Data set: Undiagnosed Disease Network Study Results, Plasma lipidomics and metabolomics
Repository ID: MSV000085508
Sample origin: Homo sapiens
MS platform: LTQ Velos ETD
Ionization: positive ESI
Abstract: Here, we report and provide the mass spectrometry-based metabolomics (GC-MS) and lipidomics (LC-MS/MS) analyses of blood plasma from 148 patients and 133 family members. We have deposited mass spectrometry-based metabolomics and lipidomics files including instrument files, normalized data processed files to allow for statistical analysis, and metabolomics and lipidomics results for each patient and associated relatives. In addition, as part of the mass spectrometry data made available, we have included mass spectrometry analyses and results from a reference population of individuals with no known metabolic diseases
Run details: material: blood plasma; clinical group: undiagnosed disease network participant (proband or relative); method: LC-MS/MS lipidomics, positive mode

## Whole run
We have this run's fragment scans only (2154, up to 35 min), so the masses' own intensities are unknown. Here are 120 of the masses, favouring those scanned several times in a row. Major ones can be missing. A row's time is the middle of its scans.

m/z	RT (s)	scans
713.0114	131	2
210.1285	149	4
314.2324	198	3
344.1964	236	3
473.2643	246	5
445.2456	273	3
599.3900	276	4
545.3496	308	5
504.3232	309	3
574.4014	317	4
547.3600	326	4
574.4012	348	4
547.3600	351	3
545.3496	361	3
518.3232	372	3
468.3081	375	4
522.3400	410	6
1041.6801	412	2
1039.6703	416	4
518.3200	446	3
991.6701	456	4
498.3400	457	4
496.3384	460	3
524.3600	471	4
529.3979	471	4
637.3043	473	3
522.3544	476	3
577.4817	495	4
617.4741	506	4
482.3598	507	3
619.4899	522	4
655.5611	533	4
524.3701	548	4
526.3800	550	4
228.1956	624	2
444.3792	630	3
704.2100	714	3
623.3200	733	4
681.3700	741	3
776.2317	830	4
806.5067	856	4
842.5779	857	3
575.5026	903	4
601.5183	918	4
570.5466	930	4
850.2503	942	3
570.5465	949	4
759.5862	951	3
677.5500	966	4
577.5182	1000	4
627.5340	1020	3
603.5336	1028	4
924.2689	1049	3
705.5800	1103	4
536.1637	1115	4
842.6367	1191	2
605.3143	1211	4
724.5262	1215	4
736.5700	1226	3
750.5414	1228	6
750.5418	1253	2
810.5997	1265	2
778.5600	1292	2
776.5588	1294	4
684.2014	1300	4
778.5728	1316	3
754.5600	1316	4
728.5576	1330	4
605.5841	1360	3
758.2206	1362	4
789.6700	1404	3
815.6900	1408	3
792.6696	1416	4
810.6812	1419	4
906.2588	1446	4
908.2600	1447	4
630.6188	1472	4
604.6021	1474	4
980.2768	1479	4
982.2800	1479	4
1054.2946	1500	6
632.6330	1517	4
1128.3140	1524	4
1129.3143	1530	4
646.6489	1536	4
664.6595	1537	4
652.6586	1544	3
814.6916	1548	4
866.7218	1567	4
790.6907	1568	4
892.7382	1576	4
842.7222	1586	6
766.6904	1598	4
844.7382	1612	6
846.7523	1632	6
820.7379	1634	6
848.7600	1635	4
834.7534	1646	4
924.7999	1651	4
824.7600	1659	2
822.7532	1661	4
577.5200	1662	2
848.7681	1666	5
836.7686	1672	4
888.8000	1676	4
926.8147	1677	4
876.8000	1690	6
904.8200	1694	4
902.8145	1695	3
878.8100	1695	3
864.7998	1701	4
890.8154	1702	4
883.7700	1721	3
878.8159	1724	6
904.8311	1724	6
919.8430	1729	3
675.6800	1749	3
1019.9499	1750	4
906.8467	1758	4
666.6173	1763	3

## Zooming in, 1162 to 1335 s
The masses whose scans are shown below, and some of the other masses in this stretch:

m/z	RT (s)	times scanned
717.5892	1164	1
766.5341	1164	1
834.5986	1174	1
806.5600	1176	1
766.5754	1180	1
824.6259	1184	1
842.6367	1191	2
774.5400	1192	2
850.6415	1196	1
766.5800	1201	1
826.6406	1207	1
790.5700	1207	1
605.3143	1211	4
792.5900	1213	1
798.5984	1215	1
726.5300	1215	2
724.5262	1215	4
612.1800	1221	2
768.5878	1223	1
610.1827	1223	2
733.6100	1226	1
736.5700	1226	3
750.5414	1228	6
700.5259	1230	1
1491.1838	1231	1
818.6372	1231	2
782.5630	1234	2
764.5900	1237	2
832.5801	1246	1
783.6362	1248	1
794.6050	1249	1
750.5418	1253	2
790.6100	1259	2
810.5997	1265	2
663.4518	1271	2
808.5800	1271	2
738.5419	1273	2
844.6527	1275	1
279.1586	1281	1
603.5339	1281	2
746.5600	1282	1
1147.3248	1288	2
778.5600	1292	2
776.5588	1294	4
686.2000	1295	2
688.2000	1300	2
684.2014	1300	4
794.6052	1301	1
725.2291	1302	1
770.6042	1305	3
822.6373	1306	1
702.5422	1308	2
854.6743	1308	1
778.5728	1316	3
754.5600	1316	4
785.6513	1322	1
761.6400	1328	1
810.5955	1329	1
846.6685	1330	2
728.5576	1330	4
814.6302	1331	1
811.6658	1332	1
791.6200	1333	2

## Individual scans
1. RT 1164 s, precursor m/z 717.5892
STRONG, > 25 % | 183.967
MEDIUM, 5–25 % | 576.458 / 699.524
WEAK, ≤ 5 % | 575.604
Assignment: Tentative composition C40H82N2O6P+.

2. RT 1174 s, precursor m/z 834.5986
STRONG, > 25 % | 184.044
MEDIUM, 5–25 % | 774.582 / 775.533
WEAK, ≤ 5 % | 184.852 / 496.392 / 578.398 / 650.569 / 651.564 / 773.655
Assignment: Tentatively the lipid PC 40:6 (C48H84NO8P, [M+H]+). This scan alone may not settle the call. (p = 0.67).
Annotated peaks: m/z 774.582 C46H81NO6P+ (C2H4O2 lost)

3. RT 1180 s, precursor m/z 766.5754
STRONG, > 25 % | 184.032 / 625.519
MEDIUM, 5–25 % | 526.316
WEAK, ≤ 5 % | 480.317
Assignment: Tentative composition C44H81NO7P+. (p = 0.85)

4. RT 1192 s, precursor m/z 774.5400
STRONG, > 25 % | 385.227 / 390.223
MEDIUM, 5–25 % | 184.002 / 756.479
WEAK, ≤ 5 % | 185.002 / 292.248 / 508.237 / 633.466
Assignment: Ion formula C45H77NO7P+; adduct and structure open. This scan alone may not settle the call.

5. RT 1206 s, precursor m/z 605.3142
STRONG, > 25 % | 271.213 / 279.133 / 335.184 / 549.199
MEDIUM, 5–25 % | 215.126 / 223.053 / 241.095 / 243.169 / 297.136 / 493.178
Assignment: Ion formula C33H51O6P2+; adduct and structure open. This scan alone may not settle the call.

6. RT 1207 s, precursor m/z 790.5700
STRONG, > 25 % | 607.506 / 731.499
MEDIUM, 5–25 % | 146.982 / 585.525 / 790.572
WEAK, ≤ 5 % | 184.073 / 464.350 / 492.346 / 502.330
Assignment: Ion C44H82NNaO7P+, likely [M+Na]+ of C44H82NO7P; structure open. (p = 0.75). Class: Glycerophospholipids.
Annotated peaks: m/z 146.982 C2H5NaO4P+; m/z 585.525 C39H69O3+; m/z 731.499 C41H73NaO7P+ (C3H9N lost); m/z 790.572 precursor

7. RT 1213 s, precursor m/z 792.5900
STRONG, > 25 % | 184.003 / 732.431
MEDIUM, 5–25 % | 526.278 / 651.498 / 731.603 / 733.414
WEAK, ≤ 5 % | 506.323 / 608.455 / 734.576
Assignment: Tentative composition C46H83NO7P+. This scan alone may not settle the call. (p = 0.65).
Annotated peaks: m/z 651.498 C38H70NO5P+•

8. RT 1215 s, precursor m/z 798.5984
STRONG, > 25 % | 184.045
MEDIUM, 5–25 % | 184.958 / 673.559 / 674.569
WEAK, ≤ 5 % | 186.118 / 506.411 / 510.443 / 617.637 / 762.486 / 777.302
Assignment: Ion formula C45H85NO8P+; adduct and structure open. This scan alone may not settle the call.

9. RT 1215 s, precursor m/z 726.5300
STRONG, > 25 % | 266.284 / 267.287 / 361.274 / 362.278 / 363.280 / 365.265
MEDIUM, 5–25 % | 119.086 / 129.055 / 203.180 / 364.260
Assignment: By mass alone: 129.055 C6H9O3+, 119.086 C9H11+. Formula: undetermined. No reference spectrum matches.

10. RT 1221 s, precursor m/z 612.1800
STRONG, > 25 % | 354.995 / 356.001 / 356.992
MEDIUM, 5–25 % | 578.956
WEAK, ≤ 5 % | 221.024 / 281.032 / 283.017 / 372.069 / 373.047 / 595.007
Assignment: Reads as siloxane background ion. This scan alone may not settle the call. (p = 0.81)

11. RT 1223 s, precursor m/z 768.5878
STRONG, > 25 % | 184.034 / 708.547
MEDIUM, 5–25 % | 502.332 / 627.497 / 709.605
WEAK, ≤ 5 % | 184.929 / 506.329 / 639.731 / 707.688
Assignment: Tentative composition C44H83NO7P+. Some main peaks are unassigned, so the spectrum may be mixed.

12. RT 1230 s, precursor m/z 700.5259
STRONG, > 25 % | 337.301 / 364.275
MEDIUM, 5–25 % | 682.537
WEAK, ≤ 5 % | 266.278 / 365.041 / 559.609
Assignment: Ion formula C39H75NO7P+; adduct and structure open. (p = 0.94) Class: Glycerophospholipids. This scan alone may not settle the call.

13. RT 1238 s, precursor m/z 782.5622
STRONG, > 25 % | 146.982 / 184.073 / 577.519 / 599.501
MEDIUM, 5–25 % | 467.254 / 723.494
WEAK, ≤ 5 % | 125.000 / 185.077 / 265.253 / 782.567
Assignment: Ion formula C42H82NNaO8P+; adduct and structure open. (p = 0.97).
Annotated peaks: m/z 146.982 C2H5NaO4P+; m/z 467.254 C23H41NaO6P+; m/z 577.519 C37H69O4+; m/z 599.501 C37H68NaO4+; m/z 723.494 C39H73NaO8P+ (C3H9N lost); m/z 782.567 precursor

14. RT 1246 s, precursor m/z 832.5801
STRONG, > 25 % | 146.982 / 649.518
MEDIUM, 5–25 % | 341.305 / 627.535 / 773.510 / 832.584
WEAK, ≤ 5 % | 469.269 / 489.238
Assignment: Tentatively the lipid PC 38:4 (C46H84NO8P, [M+Na]+). (p = 0.50).
Annotated peaks: m/z 146.982 C2H5NaO4P+; m/z 341.305 C21H41O3+; m/z 489.238 C25H39NaO6P+; m/z 627.535 C41H71O4+; m/z 773.510 C43H75NaO8P+ (C3H9N lost); m/z 832.584 precursor

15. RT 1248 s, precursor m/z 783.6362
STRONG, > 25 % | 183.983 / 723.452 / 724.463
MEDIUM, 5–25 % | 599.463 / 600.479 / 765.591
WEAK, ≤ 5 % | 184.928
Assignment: Tentative composition C45H88N2O6P+. This scan alone may not settle the call. Some main peaks are unassigned, so the spectrum may be mixed.

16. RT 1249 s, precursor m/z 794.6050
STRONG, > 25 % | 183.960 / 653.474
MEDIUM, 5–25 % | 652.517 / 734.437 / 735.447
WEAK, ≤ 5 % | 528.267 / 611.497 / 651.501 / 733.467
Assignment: Tentative composition C46H85NO7P+. This scan alone may not settle the call. Some main peaks are unassigned, so the spectrum may be mixed.

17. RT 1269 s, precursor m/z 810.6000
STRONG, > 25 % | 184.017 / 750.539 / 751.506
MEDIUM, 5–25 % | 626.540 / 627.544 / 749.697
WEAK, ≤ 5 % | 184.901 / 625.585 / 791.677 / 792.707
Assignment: Tentative composition C46H85NO8P+. This scan alone may not settle the call.

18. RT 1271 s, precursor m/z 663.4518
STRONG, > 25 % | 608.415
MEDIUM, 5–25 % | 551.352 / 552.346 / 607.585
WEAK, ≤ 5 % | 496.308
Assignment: [M+H]+ of C42H63O4P, probably Tris(2,4-di-tert-butylphenyl)phosphate, CC(C)(C)c1ccc(OP(=O)(Oc2ccc(C(C)(C)C)cc2C(C)(C)C)Oc2ccc(C(C)(C)C)cc2C(C)(C)C)c(C(C)(C)C)c1. (p = 0.78). Class: Organic phosphoric acids and derivatives. This scan alone may not settle the call.
Candidates for C42H63O4P [M+H]+, with the chance of each: 0.78 Tris(2,4-di-tert-butylphenyl)phosphate, CC(C)(C)c1ccc(OP(=O)(Oc2ccc(C(C)(C)C)cc2C(C)(C)C)Oc2ccc(C(C)(C)C)cc2C(C)(C)C)c(C(C)(C)C)c1; 0.22 something else

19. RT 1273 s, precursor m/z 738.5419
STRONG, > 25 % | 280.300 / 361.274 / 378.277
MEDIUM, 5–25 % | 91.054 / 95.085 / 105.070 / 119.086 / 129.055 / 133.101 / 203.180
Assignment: Ion formula C42H77NO7P+; adduct and structure open. (p = 1.00). Class: Glycerophospholipids.
Annotated peaks: m/z 91.054 C7H7+; m/z 95.085 C7H11+; m/z 105.070 C8H9+; m/z 119.086 C9H11+; m/z 129.055 C6H9O3+; m/z 133.101 C10H13+; m/z 203.180 C15H23+; m/z 280.300 C19H38N+; m/z 361.274 C23H37O3+; m/z 378.277 C19H41NO4P+

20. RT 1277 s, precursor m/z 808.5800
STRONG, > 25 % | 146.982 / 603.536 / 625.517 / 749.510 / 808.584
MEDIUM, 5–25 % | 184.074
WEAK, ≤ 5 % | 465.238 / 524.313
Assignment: Tentative composition C44H84NNaO8P+. (p = 0.64). Class: Glycerophospholipids.
Annotated peaks: m/z 146.982 C2H5NaO4P+; m/z 603.536 C39H71O4+; m/z 749.510 C41H75NaO8P+ (C3H9N lost); m/z 808.584 precursor

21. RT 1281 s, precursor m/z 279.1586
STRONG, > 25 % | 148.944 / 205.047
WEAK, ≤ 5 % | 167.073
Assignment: Tentative composition C16H23O4+. Some main peaks are unassigned, so the spectrum may be mixed.

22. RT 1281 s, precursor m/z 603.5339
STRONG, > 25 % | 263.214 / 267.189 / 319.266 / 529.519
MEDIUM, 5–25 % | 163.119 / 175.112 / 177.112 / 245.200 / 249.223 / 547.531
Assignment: Tentative composition C39H71O4+. This scan alone may not settle the call.

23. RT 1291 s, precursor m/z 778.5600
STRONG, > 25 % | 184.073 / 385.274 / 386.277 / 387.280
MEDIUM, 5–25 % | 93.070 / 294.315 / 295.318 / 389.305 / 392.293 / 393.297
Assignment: By mass alone: 93.070 C7H9+. Formula: undetermined. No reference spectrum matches.

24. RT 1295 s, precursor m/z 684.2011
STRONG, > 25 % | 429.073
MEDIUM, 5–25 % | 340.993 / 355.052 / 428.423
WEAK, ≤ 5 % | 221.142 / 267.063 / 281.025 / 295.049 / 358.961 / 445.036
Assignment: Reads as siloxane background ion. This scan alone may not settle the call. (p = 0.93)

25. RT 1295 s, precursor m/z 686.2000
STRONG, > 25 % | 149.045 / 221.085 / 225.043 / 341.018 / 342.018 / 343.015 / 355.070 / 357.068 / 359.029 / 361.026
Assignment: By mass alone: 149.045 C5H9O5+. Formula: undetermined. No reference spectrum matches.

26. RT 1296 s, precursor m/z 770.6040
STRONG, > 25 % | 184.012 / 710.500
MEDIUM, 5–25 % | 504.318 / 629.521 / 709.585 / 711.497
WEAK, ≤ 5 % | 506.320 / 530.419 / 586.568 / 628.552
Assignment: Tentative composition C44H85NO7P+. This scan alone may not settle the call.

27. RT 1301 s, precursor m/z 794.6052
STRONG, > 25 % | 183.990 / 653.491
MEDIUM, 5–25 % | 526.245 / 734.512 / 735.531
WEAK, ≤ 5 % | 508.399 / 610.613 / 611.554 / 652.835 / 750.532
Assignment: Tentative composition C46H85NO7P+.

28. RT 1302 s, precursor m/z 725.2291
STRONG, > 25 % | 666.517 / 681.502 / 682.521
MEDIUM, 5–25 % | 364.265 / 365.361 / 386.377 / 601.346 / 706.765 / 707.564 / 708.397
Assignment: Tentative composition C33H41O18+. This scan alone may not settle the call. Some main peaks are unassigned, so the spectrum may be mixed.

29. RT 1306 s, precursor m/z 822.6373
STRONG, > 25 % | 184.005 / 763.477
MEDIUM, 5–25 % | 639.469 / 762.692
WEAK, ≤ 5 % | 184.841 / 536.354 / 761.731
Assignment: Tentative composition C48H89NO7P+. This scan alone may not settle the call. Some main peaks are unassigned, so the spectrum may be mixed.

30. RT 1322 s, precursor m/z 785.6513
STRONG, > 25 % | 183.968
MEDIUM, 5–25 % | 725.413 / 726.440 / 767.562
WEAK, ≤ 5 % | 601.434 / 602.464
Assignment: Tentative composition C45H90N2O6P+. This scan alone may not settle the call.

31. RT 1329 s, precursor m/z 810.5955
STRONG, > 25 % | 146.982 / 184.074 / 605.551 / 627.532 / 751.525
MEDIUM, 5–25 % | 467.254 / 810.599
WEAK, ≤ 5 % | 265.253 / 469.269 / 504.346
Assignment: Tentative composition C44H86NNaO8P+. This scan alone may not settle the call. (p = 0.86).
Annotated peaks: m/z 146.982 C2H5NaO4P+; m/z 467.254 C23H41NaO6P+; m/z 605.551 C39H73O4+; m/z 627.532 C39H72NaO4+; m/z 751.525 C41H77NaO8P+ (C3H9N lost); m/z 810.599 precursor

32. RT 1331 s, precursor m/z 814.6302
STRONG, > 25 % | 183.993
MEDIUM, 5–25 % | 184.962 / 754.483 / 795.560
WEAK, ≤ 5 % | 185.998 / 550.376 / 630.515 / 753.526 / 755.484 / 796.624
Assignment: Tentative composition C46H89NO8P+. This scan alone may not settle the call.

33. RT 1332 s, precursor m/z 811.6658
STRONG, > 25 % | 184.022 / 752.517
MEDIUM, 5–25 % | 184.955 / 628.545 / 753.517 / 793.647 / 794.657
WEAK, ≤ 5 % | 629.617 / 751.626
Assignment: Tentative composition C47H92N2O6P+. This scan alone may not settle the call. Some main peaks are unassigned, so the spectrum may be mixed.

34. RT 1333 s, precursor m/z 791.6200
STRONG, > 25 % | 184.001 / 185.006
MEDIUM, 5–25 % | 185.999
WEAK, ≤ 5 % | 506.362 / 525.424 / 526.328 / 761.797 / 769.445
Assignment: Tentative composition C47H84NO8+.

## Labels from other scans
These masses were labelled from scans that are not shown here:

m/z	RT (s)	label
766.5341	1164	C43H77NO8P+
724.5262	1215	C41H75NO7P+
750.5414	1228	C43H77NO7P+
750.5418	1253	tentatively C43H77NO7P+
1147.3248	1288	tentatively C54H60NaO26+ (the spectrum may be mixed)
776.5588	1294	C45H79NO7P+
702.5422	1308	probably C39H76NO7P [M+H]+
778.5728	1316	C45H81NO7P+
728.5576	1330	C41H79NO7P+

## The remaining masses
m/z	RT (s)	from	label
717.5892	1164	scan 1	tentatively C40H82N2O6P+
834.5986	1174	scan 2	tentatively PC 40:6, C48H84NO8P [M+H]+
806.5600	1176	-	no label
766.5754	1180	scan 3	tentatively C44H81NO7P+
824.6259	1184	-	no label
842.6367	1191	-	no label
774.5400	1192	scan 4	probably C45H77NO7P+
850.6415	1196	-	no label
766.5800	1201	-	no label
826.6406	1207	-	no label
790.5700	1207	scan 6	probably C44H82NO7P [M+Na]+
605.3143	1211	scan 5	probably C33H51O6P2+
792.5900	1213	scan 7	tentatively C46H83NO7P+
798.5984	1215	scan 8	probably C45H85NO8P+
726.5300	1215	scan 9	no label
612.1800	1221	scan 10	probably a siloxane background ion
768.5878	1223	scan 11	tentatively C44H83NO7P+ (the spectrum may be mixed)
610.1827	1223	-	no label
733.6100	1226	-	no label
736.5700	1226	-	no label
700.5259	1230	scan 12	probably C39H75NO7P+
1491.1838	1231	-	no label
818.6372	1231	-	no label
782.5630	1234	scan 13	C42H82NNaO8P+
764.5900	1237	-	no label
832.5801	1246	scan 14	tentatively PC 38:4, C46H84NO8P [M+Na]+
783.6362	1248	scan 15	tentatively C45H88N2O6P+ (the spectrum may be mixed)
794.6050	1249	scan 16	tentatively C46H85NO7P+ (the spectrum may be mixed)
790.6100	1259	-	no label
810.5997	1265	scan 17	tentatively C46H85NO8P+
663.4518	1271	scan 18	likely Tris(2,4-di-tert-butylphenyl)phosphate, C42H63O4P [M+H]+, usually a lab contaminant
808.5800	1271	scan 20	tentatively C44H84NNaO8P+
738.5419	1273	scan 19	C42H77NO7P+
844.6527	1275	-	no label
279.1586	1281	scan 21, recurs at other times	tentatively C16H23O4+ (the spectrum may be mixed) (perhaps background, or a peak's tail)
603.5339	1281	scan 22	tentatively C39H71O4+
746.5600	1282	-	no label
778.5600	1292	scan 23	no label
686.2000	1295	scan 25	no label
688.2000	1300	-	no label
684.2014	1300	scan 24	probably a siloxane background ion
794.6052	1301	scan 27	tentatively C46H85NO7P+
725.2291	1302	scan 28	tentatively C33H41O18+ (the spectrum may be mixed)
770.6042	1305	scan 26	tentatively C44H85NO7P+
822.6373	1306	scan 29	tentatively C48H89NO7P+ (the spectrum may be mixed)
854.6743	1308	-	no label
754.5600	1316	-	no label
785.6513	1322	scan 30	tentatively C45H90N2O6P+
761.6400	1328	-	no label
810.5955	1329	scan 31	tentatively C44H86NNaO8P+
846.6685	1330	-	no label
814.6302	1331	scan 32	tentatively C46H89NO8P+
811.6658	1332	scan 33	tentatively C47H92N2O6P+ (the spectrum may be mixed)
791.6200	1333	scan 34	perhaps an isotope peak of C47H84NO8+